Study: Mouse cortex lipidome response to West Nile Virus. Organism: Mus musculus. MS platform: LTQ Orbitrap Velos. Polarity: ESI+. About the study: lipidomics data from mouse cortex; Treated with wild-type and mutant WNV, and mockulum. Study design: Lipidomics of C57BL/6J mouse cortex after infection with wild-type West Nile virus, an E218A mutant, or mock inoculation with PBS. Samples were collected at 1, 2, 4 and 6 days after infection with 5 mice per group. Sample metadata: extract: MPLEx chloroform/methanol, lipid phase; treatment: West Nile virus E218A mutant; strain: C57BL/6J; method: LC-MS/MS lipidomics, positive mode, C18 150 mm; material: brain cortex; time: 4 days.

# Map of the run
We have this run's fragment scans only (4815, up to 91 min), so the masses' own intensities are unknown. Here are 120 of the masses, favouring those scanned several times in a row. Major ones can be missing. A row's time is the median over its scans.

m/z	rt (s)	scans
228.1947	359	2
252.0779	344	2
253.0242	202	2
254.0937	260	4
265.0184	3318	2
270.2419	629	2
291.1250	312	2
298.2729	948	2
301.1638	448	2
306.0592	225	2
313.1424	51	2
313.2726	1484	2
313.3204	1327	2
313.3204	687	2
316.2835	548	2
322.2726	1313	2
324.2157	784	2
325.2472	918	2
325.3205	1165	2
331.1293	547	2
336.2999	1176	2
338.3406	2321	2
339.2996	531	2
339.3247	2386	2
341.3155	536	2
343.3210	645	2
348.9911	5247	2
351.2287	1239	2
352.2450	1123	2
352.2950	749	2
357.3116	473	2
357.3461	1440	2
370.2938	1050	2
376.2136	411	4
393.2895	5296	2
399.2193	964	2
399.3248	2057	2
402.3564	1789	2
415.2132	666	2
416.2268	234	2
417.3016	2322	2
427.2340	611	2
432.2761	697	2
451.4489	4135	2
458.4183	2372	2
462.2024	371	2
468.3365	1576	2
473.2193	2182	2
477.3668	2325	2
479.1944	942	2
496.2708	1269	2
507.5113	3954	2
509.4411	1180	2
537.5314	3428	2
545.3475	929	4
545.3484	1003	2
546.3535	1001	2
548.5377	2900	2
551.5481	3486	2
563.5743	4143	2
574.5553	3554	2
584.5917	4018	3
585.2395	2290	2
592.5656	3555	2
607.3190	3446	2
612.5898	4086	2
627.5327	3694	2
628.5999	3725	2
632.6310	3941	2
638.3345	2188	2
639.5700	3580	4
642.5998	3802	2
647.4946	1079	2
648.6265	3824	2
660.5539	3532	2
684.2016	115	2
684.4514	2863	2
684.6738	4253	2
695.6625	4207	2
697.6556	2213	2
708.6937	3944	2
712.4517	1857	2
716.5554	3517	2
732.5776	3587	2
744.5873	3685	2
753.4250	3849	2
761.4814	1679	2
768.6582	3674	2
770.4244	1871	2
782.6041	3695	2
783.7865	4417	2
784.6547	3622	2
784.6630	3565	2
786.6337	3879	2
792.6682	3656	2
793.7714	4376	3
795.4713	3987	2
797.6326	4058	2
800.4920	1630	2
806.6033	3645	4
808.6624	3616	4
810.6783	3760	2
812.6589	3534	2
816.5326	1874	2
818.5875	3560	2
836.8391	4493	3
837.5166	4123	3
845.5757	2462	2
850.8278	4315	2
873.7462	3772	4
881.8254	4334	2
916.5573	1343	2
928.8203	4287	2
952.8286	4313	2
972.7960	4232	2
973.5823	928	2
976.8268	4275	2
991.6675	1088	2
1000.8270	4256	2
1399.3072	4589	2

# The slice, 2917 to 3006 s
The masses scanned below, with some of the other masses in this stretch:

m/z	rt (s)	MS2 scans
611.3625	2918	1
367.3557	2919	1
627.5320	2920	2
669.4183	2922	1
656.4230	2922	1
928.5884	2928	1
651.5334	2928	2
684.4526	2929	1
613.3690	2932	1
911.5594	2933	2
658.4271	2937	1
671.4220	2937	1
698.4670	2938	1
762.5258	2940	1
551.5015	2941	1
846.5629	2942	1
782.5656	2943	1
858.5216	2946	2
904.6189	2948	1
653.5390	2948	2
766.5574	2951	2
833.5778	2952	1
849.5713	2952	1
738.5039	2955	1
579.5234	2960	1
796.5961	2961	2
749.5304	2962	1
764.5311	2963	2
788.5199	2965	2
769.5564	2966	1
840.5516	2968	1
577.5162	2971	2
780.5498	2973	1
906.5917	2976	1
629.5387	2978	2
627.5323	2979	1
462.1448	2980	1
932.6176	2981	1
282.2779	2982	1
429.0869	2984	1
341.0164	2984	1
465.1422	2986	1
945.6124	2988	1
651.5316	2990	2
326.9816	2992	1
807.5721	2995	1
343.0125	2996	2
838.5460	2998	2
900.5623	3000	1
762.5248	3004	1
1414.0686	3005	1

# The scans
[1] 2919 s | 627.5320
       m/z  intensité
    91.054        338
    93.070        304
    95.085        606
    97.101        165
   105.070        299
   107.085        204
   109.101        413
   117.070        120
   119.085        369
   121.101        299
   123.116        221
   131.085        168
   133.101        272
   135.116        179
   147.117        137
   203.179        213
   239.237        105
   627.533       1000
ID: C41H71O4+; most likely C41H72O5 as [M+H-H2O]+. No structure assigned. Estimated probability 0.96. Likely class: Glycerolipids.
Peak formulas, by exact mass:
91.054 = C7H7+
93.070 = C7H9+
95.085 = C7H11+
97.101 = C7H13+
105.070 = C8H9+
107.085 = C8H11+
109.101 = C8H13+
117.070 = C9H9+
119.085 = C9H11+
121.101 = C9H13+
123.116 = C9H15+
131.085 = C10H11+
133.101 = C10H13+
135.116 = C10H15+
147.117 = C11H15+
203.179 = C15H23+
239.237 = C16H31O+
627.533 = C41H71O4+ precursor

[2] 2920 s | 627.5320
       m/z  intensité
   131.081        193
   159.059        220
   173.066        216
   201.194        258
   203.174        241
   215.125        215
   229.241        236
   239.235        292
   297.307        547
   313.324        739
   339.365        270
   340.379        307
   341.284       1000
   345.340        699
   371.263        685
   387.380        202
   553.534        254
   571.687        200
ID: Tentative composition C41H71O4+.

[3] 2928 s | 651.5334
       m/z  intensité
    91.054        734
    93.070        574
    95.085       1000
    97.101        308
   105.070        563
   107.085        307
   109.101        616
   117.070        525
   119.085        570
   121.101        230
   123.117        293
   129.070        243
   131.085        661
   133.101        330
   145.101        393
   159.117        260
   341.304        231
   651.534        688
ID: Composition C43H71O4+; not identified further. Estimated probability 0.97. Likely class: Glycerolipids.
Peak formulas, by exact mass:
91.054 = C7H7+
93.070 = C7H9+
95.085 = C7H11+
97.101 = C7H13+
105.070 = C8H9+
107.085 = C8H11+
109.101 = C8H13+
117.070 = C9H9+
119.085 = C9H11+
121.101 = C9H13+
123.117 = C9H15+
129.070 = C10H9+
131.085 = C10H11+
133.101 = C10H13+
145.101 = C11H13+
159.117 = C12H15+
341.304 = C21H41O3+
651.534 = C43H71O4+ precursor

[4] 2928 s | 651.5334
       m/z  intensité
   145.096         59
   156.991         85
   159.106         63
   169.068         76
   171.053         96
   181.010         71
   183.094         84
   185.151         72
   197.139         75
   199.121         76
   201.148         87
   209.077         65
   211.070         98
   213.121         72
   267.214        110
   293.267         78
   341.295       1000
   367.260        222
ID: Composition C43H71O4+; not identified further. This scan alone may not settle the call. Some main peaks are unassigned, so the spectrum may be mixed.

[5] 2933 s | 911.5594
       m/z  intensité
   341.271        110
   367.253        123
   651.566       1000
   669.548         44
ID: Composition C49H84O13P+; not identified further. This scan alone may not settle the call.

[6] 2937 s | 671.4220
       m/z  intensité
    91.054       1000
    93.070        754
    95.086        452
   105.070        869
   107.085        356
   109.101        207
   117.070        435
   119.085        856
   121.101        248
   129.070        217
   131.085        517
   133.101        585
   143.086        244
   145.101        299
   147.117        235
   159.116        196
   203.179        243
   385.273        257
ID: Small ions: 159.116 C12H15+, 147.117 C11H15+, 145.101 C11H13+, 143.086 C11H11+, 133.101 C10H13+, 131.085 C10H11+, 129.070 C10H9+, 121.101 C9H13+, 119.085 C9H11+, 117.070 C9H9+, 109.101 C8H13+, 107.085 C8H11+, 105.070 C8H9+, 95.086 C7H11+, 93.070 C7H9+, 91.054 C7H7+. Candidate ion formulas, none certain: C50H55O+, score 0.09. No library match.

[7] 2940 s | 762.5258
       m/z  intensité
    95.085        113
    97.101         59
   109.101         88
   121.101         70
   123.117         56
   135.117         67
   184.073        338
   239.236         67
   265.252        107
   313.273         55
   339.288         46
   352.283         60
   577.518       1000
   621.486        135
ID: [M+H]+ of PS 34:1, C40H76NO10P (rule-based lipid annotation). Only the total of carbons and double bonds is known.
Peak formulas, by exact mass:
95.085 = C7H11+
97.101 = C7H13+
109.101 = C8H13+
121.101 = C9H13+
123.117 = C9H15+
135.117 = C10H15+
239.236 = C16H31O+
265.252 = C18H33O+
313.273 = C19H37O3+
339.288 = C21H39O3+
352.283 = C21H38NO3+
577.518 = C37H69O4+ (C3H8NO6P lost)
621.486 = C34H70O7P+ (C6H7NO3 lost)

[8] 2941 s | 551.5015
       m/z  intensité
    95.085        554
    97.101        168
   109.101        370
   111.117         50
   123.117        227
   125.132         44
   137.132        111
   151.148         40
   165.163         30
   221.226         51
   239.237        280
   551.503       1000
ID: Composition C35H67O4+; not identified further. Estimated probability 1.00. Likely class: Glycerolipids.
Peak formulas, by exact mass:
95.085 = C7H11+
97.101 = C7H13+
109.101 = C8H13+
111.117 = C8H15+
123.117 = C9H15+
125.132 = C9H17+
137.132 = C10H17+
151.148 = C11H19+
165.163 = C12H21+
221.226 = C16H29+
239.237 = C16H31O+
551.503 = C35H67O4+ precursor

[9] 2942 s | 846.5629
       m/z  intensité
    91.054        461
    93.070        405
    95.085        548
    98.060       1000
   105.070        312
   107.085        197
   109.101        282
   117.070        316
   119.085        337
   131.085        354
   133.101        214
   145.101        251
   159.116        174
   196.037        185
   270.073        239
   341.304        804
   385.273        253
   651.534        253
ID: Small ions: 159.116 C12H15+, 145.101 C11H13+, 133.101 C10H13+, 131.085 C10H11+, 119.085 C9H11+, 117.070 C9H9+, 109.101 C8H13+, 107.085 C8H11+, 105.070 C8H9+, 98.060 C5H8NO+, 95.085 C7H11+, 93.070 C7H9+, 91.054 C7H7+. No confident formula. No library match.

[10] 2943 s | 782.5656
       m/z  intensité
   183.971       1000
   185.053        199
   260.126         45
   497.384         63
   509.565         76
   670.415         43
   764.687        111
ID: Tentative composition C44H81NO8P+. Some main peaks are unassigned, so the spectrum may be mixed.

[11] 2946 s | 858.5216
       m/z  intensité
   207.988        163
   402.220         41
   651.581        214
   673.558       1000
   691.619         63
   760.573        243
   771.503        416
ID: Composition C46H78NNaO10P+; not identified further. This scan alone may not settle the call.

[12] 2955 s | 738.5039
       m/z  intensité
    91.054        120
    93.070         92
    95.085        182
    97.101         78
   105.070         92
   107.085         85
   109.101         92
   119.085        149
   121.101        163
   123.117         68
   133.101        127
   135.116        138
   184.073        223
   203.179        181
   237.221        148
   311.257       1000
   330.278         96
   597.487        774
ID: Composition C41H73NO8P+; not identified further. Estimated probability 1.00. Likely class: Glycerophospholipids.
Peak formulas, by exact mass:
91.054 = C7H7+
93.070 = C7H9+
95.085 = C7H11+
97.101 = C7H13+
105.070 = C8H9+
107.085 = C8H11+
109.101 = C8H13+
119.085 = C9H11+
121.101 = C9H13+
123.117 = C9H15+
133.101 = C10H13+
135.116 = C10H15+
184.073 = C5H15NO4P+
203.179 = C15H23+
237.221 = C16H29O+
311.257 = C19H35O3+
330.278 = C22H36NO+
597.487 = C39H65O4+ (C2H8NO4P lost)

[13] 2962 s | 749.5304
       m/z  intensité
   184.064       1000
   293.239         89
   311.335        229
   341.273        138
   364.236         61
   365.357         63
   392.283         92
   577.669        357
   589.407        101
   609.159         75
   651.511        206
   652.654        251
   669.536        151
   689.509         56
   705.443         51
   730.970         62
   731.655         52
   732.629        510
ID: Tentative composition C40H78O10P+. This scan alone may not settle the call.

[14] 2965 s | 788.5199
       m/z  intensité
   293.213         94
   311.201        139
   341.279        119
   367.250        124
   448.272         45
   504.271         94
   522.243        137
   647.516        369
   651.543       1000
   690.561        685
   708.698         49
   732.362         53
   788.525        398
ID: Composition C45H75NO8P+; not identified further. This scan alone may not settle the call.

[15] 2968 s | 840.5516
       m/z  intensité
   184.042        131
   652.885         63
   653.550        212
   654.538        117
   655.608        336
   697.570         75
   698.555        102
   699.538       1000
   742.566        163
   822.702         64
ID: [M+H]+ of PE 44:10, C49H78NO8P (rule-based lipid annotation).
Peak formulas, by exact mass:
653.550 = C43H73O4+ (C6H6NO4P lost)
742.566 = C46H79O5P+•

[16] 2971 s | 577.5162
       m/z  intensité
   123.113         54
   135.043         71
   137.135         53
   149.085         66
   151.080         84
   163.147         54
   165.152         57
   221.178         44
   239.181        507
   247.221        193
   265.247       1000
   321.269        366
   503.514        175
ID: Tentative composition C37H69O4+. This scan alone may not settle the call.

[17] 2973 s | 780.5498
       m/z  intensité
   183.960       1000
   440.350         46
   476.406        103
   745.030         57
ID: Tentative composition C44H79NO8P+. Some main peaks are unassigned, so the spectrum may be mixed.

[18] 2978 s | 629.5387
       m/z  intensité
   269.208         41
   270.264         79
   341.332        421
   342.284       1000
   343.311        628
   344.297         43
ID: Tentative composition C41H71O4+. What was isolated is the M+2 isotope of that ion.

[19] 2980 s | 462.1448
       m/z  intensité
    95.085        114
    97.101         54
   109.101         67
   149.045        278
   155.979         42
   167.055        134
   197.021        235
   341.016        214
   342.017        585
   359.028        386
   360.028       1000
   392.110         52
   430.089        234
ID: Small ions: 109.101 C8H13+, 97.101 C7H13+, 95.085 C7H11+. No confident formula. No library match.

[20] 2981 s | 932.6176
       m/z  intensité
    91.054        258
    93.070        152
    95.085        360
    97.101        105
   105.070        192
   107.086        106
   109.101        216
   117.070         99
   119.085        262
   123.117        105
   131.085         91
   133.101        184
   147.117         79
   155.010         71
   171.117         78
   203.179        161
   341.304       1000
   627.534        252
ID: Small ions: 171.117 C13H15+, 147.117 C11H15+, 133.101 C10H13+, 131.085 C10H11+, 123.117 C9H15+, 119.085 C9H11+, 117.070 C9H9+, 109.101 C8H13+, 107.086 C8H11+, 105.070 C8H9+, 97.101 C7H13+, 95.085 C7H11+, 93.070 C7H9+, 91.054 C7H7+. No confident formula. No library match.

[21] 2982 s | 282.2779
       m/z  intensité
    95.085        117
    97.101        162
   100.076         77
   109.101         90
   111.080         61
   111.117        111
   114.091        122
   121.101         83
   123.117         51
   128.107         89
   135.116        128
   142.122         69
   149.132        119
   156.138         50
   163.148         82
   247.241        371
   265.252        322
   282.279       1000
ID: Tentatively the lipid FA 18:1 amide (C18H35NO, [M+H]+). Estimated probability 0.53.
Peak formulas, by exact mass:
95.085 = C7H11+ (C11H25NO lost)
97.101 = C7H13+ (C11H23NO lost)
100.076 = C5H10NO+ (C13H26 lost)
109.101 = C8H13+ (C10H23NO lost)
111.080 = C7H11O+ (C11H25N lost)
111.117 = C8H15+ (C10H21NO lost)
114.091 = C6H12NO+ (C12H24 lost)
121.101 = C9H13+
123.117 = C9H15+ (C9H21NO lost)
128.107 = C7H14NO+ (C11H22 lost)
135.116 = C10H15+
142.122 = C8H16NO+ (C10H20 lost)
149.132 = C11H17+
156.138 = C9H18NO+ (C9H18 lost)
247.241 = C18H31+ (H2O + NH3 lost)
265.252 = C18H33O+ (NH3 lost)
282.279 = C18H36NO+ precursor

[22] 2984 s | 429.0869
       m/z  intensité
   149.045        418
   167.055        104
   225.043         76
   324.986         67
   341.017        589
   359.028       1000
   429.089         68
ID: Reads as siloxane background ion. Estimated probability 0.95.

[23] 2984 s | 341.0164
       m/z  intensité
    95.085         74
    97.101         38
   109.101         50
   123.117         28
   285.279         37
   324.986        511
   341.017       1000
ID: Small ions: 123.117 C9H15+, 109.101 C8H13+, 97.101 C7H13+, 95.085 C7H11+. Candidate ion formulas, none certain: C10H15O9P2+, score 0.24; C10H13O11S+, score 0.09. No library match.

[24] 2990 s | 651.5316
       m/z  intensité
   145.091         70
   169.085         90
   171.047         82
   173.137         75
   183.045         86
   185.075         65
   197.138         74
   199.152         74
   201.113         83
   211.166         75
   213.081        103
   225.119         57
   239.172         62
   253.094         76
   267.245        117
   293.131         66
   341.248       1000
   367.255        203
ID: C43H71O4+; most likely C43H72O5 as [M+H-H2O]+. No structure assigned. Estimated probability 0.88. Likely class: Glycerolipids. This scan alone may not settle the call.
Peak formulas, by exact mass:
169.085 = C9H13O3+
341.248 = C23H33O2+

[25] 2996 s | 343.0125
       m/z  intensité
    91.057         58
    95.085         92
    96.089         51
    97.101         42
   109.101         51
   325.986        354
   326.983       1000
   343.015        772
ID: Neutral losses: NH3 to 325.986. Small ions: 109.101 C8H13+, 95.085 C7H11+. No confident formula. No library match.

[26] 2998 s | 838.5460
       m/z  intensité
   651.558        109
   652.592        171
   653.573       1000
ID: Tentatively the lipid PS 40:6 (C46H78NO10P, [M+H]+). What was isolated is the M+2 isotope of that ion. Estimated probability 0.51.

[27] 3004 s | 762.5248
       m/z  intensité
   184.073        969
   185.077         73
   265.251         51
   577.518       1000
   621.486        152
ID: Fragments are those of a phosphatidylserine. Mass fits PS 34:1, C40H76NO10P, as [M+H]+.
Peak formulas, by exact mass:
265.251 = C18H33O+
577.518 = C37H69O4+ (C3H8NO6P lost)
621.486 = C34H70O7P+ (C6H7NO3 lost)

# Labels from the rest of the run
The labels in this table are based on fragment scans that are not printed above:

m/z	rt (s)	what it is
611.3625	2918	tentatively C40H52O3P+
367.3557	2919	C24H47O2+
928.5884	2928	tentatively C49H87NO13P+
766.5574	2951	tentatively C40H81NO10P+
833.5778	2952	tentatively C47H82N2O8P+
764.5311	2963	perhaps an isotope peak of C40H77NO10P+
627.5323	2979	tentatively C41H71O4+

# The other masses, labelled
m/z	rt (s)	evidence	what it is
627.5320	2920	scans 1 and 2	probably C41H72O5 [M+H-H2O]+
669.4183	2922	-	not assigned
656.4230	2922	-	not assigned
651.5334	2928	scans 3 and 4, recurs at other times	C43H71O4+ (perhaps background, or a peak's tail)
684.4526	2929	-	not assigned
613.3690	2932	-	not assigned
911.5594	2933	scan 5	probably C49H84O13P+
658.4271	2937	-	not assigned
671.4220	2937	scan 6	not assigned
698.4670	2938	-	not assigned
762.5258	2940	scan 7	PS 34:1, C40H76NO10P [M+H]+
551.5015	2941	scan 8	C35H67O4+
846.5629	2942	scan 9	not assigned
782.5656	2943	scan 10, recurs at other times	tentatively C44H81NO8P+ (the spectrum may be mixed) (perhaps background, or a peak's tail)
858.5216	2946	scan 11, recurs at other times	probably C46H78NNaO10P+ (perhaps background, or a peak's tail)
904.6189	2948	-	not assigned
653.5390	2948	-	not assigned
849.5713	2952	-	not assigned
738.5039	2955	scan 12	C41H73NO8P+
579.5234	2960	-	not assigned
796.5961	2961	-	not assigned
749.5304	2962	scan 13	tentatively C40H78O10P+
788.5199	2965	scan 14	probably C45H75NO8P+
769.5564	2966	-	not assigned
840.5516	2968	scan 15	PE 44:10, C49H78NO8P [M+H]+
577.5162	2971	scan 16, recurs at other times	tentatively C37H69O4+ (perhaps background, or a peak's tail)
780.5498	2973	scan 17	tentatively C44H79NO8P+ (the spectrum may be mixed)
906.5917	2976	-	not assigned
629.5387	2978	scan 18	perhaps an isotope peak of C41H71O4+
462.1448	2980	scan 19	not assigned
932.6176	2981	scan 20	not assigned
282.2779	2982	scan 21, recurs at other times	tentatively FA 18:1 amide, C18H35NO [M+H]+, usually a lab contaminant (perhaps background, or a peak's tail)
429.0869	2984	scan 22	probably a siloxane background ion
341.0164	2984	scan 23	not assigned
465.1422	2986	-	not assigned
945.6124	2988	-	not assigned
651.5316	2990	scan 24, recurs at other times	probably C43H72O5 [M+H-H2O]+ (perhaps background, or a peak's tail)
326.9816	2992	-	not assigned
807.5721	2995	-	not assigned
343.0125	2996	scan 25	not assigned
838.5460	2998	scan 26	perhaps an isotope peak of C46H79NO10P+
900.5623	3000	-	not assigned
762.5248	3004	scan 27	PS 34:1, C40H76NO10P [M+H]+
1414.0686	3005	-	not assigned